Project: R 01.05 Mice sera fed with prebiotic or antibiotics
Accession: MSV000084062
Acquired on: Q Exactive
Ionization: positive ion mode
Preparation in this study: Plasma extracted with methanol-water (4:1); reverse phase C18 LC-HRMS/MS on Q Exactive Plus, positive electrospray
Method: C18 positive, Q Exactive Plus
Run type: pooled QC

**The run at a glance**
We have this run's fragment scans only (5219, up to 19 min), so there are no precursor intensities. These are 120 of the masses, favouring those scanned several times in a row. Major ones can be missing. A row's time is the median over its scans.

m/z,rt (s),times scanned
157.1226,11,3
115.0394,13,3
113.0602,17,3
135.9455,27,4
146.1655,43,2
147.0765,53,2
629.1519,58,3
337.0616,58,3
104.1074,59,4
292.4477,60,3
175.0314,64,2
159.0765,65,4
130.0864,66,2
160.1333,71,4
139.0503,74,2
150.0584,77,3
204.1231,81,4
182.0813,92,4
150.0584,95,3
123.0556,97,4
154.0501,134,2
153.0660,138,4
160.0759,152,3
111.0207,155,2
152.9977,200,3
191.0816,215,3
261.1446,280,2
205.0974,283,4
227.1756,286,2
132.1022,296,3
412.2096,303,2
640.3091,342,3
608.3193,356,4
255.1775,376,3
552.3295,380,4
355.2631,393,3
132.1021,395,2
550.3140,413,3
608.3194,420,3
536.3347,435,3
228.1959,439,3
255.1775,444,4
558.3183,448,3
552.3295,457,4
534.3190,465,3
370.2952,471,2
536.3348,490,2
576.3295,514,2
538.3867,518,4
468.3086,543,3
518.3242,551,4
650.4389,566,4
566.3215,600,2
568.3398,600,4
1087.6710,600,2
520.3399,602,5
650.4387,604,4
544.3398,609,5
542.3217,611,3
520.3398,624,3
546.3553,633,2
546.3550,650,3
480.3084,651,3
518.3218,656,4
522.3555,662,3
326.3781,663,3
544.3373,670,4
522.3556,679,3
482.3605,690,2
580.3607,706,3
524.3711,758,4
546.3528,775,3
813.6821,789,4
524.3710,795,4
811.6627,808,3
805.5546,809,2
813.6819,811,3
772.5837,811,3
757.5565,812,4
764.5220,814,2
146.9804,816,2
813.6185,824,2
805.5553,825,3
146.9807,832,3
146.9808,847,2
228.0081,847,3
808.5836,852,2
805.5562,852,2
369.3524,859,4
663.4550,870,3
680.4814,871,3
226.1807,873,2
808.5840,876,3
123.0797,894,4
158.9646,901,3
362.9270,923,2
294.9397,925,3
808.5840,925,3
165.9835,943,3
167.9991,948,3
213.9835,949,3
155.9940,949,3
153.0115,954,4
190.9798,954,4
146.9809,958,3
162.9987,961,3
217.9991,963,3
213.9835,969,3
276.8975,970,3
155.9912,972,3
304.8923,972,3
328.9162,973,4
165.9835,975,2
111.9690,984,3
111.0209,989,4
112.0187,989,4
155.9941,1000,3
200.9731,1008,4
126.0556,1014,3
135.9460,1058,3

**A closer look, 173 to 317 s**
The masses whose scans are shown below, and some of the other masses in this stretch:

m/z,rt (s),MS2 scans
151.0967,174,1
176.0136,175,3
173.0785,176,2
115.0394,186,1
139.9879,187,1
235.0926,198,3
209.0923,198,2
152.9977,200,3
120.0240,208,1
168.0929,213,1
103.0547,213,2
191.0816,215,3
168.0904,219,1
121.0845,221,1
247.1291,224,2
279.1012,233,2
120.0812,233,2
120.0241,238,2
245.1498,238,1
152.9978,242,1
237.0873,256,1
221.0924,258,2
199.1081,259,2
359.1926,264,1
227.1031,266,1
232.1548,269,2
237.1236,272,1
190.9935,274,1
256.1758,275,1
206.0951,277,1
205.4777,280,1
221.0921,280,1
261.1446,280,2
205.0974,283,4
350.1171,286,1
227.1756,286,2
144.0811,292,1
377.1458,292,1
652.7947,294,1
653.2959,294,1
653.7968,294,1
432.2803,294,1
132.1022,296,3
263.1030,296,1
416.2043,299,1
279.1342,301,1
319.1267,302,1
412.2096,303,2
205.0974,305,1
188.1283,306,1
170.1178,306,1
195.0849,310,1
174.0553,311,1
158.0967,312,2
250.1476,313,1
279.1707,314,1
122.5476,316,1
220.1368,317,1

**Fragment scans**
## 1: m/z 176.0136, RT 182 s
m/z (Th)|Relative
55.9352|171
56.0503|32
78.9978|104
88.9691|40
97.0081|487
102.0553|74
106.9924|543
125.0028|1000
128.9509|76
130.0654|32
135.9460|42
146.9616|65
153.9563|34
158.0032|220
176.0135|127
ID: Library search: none. No confident formula. Precursor loses H2O to 158.0032.

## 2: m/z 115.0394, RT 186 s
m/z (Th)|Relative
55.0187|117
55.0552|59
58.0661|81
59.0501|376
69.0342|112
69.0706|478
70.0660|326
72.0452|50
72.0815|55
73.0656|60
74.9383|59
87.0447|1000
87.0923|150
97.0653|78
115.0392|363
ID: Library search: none. No confident formula. Precursor loses CO to 87.0447, CH2O2 to 69.0342, C2H4O2 to 55.0187. Low-mass fragments fit 87.0447 C4H7O2+, 69.0342 C4H5O+, 59.0501 C3H7O+, 55.0552 C4H7+, 55.0187 C3H3O+.

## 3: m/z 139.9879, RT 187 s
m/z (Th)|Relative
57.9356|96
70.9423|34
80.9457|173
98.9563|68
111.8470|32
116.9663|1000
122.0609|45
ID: Reads as inorganic or metal-containing ion.

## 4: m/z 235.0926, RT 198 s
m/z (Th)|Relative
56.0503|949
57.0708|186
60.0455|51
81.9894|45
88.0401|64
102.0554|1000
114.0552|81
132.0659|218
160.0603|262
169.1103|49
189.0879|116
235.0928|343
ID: Tentatively Ethylenediaminetriacetic acid, O=C(O)CNCCN(CC(=O)O)CC(=O)O (C8H14N2O6, [M+H]+).
Ranked candidates for C8H14N2O6 [M+H]+: Ethylenediaminetriacetic acid, O=C(O)CNCCN(CC(=O)O)CC(=O)O (69%); other (31%)
Annotated peaks: 56.0503 C3H6N+; 57.0708 C4H9+; 60.0455 C2H6NO+; 88.0401 C3H6NO2+; 102.0554 C4H8NO2+; 114.0552 C5H8NO2+; 132.0659 C5H10NO3+; 160.0603 C6H10NO4+ (loss of C2H5NO2); 189.0879 C7H13N2O4+ (loss of CH2O2); 235.0928 precursor

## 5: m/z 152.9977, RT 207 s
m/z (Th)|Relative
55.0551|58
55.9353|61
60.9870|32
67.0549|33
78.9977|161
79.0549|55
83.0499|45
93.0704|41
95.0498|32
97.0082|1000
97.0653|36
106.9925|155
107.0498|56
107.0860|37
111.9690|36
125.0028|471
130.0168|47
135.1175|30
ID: Reads as metal adduct ion.

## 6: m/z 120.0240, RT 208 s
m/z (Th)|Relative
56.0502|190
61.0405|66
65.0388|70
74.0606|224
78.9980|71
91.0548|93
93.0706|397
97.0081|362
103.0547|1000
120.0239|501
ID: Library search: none. No confident formula.

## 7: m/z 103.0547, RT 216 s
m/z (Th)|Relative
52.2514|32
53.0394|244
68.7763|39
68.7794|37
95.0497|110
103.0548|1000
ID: Ion formula C8H7+; adduct and structure open. This scan alone may not settle the call.
Annotated peaks: 53.0394 C4H5+ (loss of C4H2); 103.0548 precursor

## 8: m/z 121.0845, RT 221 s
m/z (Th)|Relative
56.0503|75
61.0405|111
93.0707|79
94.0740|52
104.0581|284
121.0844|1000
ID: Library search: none. No confident formula. Precursor loses NH3 to 104.0581, HCN to 94.0740.

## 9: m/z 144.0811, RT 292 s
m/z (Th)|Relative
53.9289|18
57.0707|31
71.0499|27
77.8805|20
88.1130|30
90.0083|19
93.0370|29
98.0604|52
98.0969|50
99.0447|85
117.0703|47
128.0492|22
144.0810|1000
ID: Best ion formula, uncertain: C10H10N+. This scan alone may not settle the call.

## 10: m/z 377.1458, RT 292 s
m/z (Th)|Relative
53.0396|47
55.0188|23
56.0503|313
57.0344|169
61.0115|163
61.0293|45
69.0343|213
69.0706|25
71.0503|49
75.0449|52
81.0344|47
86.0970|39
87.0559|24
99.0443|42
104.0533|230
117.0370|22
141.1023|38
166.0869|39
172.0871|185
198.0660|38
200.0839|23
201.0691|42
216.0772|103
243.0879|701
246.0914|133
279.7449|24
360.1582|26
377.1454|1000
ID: Tentatively Riboflavin, Cc1cc2nc3c(=O)[nH]c(=O)nc-3n(CC(O)C(O)C(O)CO)c2cc1C (C17H20N4O6, [M+H]+).
Ranked candidates for C17H20N4O6 [M+H]+: Riboflavin, Cc1cc2nc3c(=O)[nH]c(=O)nc-3n(CC(O)C(O)C(O)CO)c2cc1C (63%); Cc1cc2nc3[nH]c(=O)n(CC(O)C(O)C(O)CO)c(=O)c3nc2cc1C (12%); Cc1cc2nc(-c3nnco3)c(=O)n(CC(O)C(O)C(O)CO)c2cc1C (9%); Cc1cccc2c1nc1c(=O)n(C)c(=O)nc-1n2CC(O)C(O)C(O)CO (5%); other (11%)
Annotated peaks: 53.0396 C4H5+; 56.0503 C3H6N+; 57.0344 C3H5O+; 61.0293 C2H5O2+; 69.0343 C4H5O+; 71.0503 C4H7O+; 75.0449 C3H7O2+; 81.0344 C5H5O+; 86.0970 C5H12N+; 99.0443 C5H7O2+; 141.1023 C7H13N2O+; 166.0869 C9H12NO2+; 172.0871 C10H10N3+; 216.0772 C11H10N3O2+; 246.0914 C15H10N4+•; 377.1454 precursor

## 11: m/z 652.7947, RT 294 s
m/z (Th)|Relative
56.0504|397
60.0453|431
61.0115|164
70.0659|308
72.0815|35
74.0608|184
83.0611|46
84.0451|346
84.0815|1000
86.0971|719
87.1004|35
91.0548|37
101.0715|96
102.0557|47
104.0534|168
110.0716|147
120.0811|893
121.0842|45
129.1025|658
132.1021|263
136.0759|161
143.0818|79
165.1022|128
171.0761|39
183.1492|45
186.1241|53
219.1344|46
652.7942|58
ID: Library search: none. No confident formula. Low-mass fragments fit 143.0818 C6H11N2O2+, 120.0811 C8H10N+, 110.0716 C5H8N3+, 101.0715 C4H9N2O+, 86.0971 C5H12N+, 84.0815 C5H10N+, 84.0451 C4H6NO+, 74.0608 C3H8NO+, 70.0659 C4H8N+, 60.0453 C2H6NO+, 56.0504 C3H6N+.

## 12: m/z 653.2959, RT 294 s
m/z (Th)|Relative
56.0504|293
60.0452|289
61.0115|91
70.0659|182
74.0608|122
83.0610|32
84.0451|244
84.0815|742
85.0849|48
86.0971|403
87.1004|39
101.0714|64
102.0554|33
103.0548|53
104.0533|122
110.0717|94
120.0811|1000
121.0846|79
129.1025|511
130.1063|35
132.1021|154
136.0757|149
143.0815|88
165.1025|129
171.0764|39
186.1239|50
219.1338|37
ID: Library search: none. No confident formula. Low-mass fragments fit 143.0815 C6H11N2O2+, 120.0811 C8H10N+, 110.0717 C5H8N3+, 103.0548 C8H7+, 101.0714 C4H9N2O+, 86.0971 C5H12N+, 84.0815 C5H10N+, 84.0451 C4H6NO+, 74.0608 C3H8NO+, 70.0659 C4H8N+, 60.0452 C2H6NO+, 56.0504 C3H6N+.

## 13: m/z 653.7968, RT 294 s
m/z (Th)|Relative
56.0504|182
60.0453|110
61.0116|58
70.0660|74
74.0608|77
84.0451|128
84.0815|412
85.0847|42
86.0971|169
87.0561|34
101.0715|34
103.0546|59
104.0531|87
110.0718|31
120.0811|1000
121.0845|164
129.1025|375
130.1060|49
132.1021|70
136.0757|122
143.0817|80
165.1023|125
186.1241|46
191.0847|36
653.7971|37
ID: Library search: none. No confident formula. Low-mass fragments fit 143.0817 C6H11N2O2+, 120.0811 C8H10N+, 103.0546 C8H7+, 86.0971 C5H12N+, 84.0815 C5H10N+, 84.0451 C4H6NO+, 74.0608 C3H8NO+, 70.0660 C4H8N+, 60.0453 C2H6NO+, 56.0504 C3H6N+.

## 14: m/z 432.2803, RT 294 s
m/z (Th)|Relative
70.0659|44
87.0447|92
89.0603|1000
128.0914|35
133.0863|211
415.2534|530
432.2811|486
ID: [M+NH4]+ of C18H38O10, probably Nonaethylene glycol, OCCOCCOCCOCCOCCOCCOCCOCCOCCO.
Ranked candidates for C18H38O10 [M+NH4]+: Nonaethylene glycol, OCCOCCOCCOCCOCCOCCOCCOCCOCCO (85%); other (15%)
Annotated peaks: 87.0447 C4H7O2+; 89.0603 C4H9O2+ from *CCOCCO; 133.0863 C6H13O3+ from *CCOCCOCCO; 432.2811 precursor

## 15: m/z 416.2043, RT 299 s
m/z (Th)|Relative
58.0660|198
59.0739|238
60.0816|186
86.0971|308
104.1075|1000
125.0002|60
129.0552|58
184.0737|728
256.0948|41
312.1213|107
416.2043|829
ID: A weak lead: LPC 8:0;O2, C16H34NO9P, [M+H]+.
Annotated peaks: 58.0660 C3H8N+; 60.0816 C3H10N+; 86.0971 C5H12N+; 104.1075 C5H14NO+; 125.0002 C2H6O4P+; 129.0552 C6H9O3+; 184.0737 C5H15NO4P+; 256.0948 C8H19NO6P+; 312.1213 C11H23NO7P+; 416.2043 precursor

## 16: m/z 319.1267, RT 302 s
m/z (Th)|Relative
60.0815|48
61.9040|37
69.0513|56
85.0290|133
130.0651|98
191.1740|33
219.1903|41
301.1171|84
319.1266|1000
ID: Likely formula C14H20N2O5 ([M+Na]+, ion C14H20N2NaO5+). Another ion of the same compound would help confirm this.
Annotated peaks: 60.0815 C3H10N+; 85.0290 C4H5O2+; 130.0651 C9H8N+; 301.1171 C14H18N2NaO4+ (loss of H2O); 319.1266 precursor

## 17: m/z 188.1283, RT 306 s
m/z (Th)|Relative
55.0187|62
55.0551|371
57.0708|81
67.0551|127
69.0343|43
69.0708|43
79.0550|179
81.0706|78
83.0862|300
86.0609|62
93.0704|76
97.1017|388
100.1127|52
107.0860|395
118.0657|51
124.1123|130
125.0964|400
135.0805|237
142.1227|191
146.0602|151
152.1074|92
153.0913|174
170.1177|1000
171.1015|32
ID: Tentatively 9-amino-9-oxononanoic acid, NC(=O)CCCCCCCC(=O)O (C9H17NO3, [M+H]+). Class: Fatty Acyls.
Ranked candidates for C9H17NO3 [M+H]+: 9-amino-9-oxononanoic acid, NC(=O)CCCCCCCC(=O)O (51%); 8-amino-7-oxononanoic acid, CC(N)C(=O)CCCCCC(=O)O (7%); 8-amino-2-methyl-8-oxooctanoic acid, CC(CCCCCC(N)=O)C(=O)O (5%); other (37%)
Annotated peaks: 55.0187 C3H3O+; 55.0551 C4H7+; 57.0708 C4H9+; 67.0551 C5H7+; 69.0343 C4H5O+; 69.0708 C5H9+; 79.0550 C6H7+; 81.0706 C6H9+; 83.0862 C6H11+; 86.0609 C4H8NO+; 93.0704 C7H9+; 97.1017 C7H13+ (loss of C2H5NO3); 100.1127 C6H14N+ (loss of C3H4O3); 107.0860 C8H11+; 118.0657 C8H8N+; 124.1123 C8H14N+ (loss of CH2O2 + H2O); 125.0964 C8H13O+ (loss of CH5NO2); 135.0805 C9H11O+ (loss of 2 H2O + NH3); 142.1227 C8H16NO+ (loss of CH2O2); 152.1074 C9H14NO+ (loss of 2 H2O); 153.0913 C9H13O2+ (loss of H2O + NH3); 170.1177 C9H16NO2+ (loss of H2O)

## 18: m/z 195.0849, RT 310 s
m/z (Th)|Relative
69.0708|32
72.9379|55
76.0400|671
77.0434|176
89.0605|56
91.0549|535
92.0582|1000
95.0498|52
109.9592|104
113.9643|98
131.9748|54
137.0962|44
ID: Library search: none. No confident formula. Low-mass fragments fit 95.0498 C6H7O+, 91.0549 C7H7+, 76.0400 C2H6NO2+.

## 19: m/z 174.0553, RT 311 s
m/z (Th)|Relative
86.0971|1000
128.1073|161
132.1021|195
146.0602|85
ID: Ion formula C10H8NO2+; adduct and structure open. This scan alone may not settle the call. Some main peaks are unassigned, so the spectrum may be mixed.

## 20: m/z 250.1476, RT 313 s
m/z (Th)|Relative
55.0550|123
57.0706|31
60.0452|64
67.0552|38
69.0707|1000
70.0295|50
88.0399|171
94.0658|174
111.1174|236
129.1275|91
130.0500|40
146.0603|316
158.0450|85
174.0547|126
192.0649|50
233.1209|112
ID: Best ion formula, uncertain: C11H24NO3S+.
Ranked candidates for C11H23NO3S [M+H]+: 2-amino-3-(8-hydroxyoctylsulfanyl)propanoic acid, NC(CSCCCCCCCCO)C(=O)O (38%); other (62%)
Annotated peaks: 55.0550 C4H7+; 60.0452 C2H6NO+; 69.0707 C5H9+; 70.0295 C3H4NO+; 88.0399 C3H6NO2+; 94.0658 C6H8N+; 111.1174 C8H15+; 129.1275 C8H17O+; 233.1209 C11H21O3S+ (loss of NH3)

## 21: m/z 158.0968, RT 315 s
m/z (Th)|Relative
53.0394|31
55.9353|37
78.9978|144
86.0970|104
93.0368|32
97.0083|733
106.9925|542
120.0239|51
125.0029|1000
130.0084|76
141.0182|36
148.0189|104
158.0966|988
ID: Best ion formula, uncertain: C11H12N+. May be an in-source fragment. Some main peaks are unassigned, so the spectrum may be mixed.

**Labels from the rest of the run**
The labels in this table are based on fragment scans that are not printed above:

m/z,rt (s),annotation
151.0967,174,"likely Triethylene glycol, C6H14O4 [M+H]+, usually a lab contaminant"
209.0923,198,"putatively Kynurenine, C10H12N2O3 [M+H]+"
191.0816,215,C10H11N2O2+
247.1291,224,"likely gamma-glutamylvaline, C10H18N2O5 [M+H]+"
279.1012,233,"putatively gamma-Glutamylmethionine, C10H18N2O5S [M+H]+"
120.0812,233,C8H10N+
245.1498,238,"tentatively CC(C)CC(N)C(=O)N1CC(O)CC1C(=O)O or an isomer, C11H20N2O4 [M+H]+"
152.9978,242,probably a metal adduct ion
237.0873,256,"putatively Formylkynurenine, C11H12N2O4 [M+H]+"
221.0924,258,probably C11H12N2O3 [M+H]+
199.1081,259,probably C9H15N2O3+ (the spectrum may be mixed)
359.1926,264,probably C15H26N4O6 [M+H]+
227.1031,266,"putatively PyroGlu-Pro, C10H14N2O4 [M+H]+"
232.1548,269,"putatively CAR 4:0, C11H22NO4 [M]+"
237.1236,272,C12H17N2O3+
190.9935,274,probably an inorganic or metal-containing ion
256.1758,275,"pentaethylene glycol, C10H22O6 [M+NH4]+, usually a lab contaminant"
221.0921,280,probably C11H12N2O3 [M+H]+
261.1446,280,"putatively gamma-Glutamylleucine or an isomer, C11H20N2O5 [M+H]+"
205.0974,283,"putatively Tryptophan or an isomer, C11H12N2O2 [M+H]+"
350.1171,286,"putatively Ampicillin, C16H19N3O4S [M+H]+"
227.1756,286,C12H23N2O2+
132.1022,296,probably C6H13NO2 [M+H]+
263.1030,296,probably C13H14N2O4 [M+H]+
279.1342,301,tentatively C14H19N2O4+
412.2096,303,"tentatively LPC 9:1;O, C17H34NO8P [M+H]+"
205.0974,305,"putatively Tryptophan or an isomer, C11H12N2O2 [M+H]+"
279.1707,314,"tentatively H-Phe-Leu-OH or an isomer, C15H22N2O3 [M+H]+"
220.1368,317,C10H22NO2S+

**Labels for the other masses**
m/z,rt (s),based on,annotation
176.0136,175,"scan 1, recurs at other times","no label (perhaps background, or a peak's tail)"
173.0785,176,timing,"probably [M+Na]+ of the molecule that gives 151.0967 (likely Triethylene glycol), usually a lab contaminant"
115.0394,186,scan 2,no label
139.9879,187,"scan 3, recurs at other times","probably an inorganic or metal-containing ion (perhaps background, or a peak's tail)"
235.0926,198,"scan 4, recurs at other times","tentatively Ethylenediaminetriacetic acid, C8H14N2O6 [M+H]+ (perhaps background, or a peak's tail)"
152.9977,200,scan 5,probably a metal adduct ion
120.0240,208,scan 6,no label
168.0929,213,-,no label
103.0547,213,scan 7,probably C8H7+
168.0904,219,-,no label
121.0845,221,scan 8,no label
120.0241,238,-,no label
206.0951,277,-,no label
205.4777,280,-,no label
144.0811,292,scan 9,tentatively C10H10N+
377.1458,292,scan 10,"tentatively Riboflavin, C17H20N4O6 [M+H]+"
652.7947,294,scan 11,no label
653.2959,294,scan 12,no label
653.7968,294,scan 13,no label
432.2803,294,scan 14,"likely Nonaethylene glycol, C18H38O10 [M+NH4]+, usually a lab contaminant"
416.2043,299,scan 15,"tentatively LPC 8:0;O2, C16H34NO9P [M+H]+"
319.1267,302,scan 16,probably C14H20N2O5 [M+Na]+
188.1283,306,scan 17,"tentatively 9-amino-9-oxononanoic acid, C9H17NO3 [M+H]+"
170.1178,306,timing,probably [M+H-H2O]+ of the molecule that gives 188.1283 (tentatively 9-amino-9-oxononanoic acid)
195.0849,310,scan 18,no label
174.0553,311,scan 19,probably C10H8NO2+ (the spectrum may be mixed)
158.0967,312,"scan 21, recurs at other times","tentatively C11H12N+ (the spectrum may be mixed) (perhaps background, or a peak's tail)"
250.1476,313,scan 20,tentatively C11H24NO3S+
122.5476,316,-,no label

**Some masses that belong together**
- At 174 s, 2 masses probably come from one molecule, likely Triethylene glycol (C6H14O4), usually a lab contaminant: 151.0967 [M+H]+ and 173.0785 [M+Na]+.
- At 306 s, 2 masses probably come from one molecule, tentatively 9-amino-9-oxononanoic acid (C9H17NO3): 188.1283 [M+H]+ and 170.1178 [M+H-H2O]+.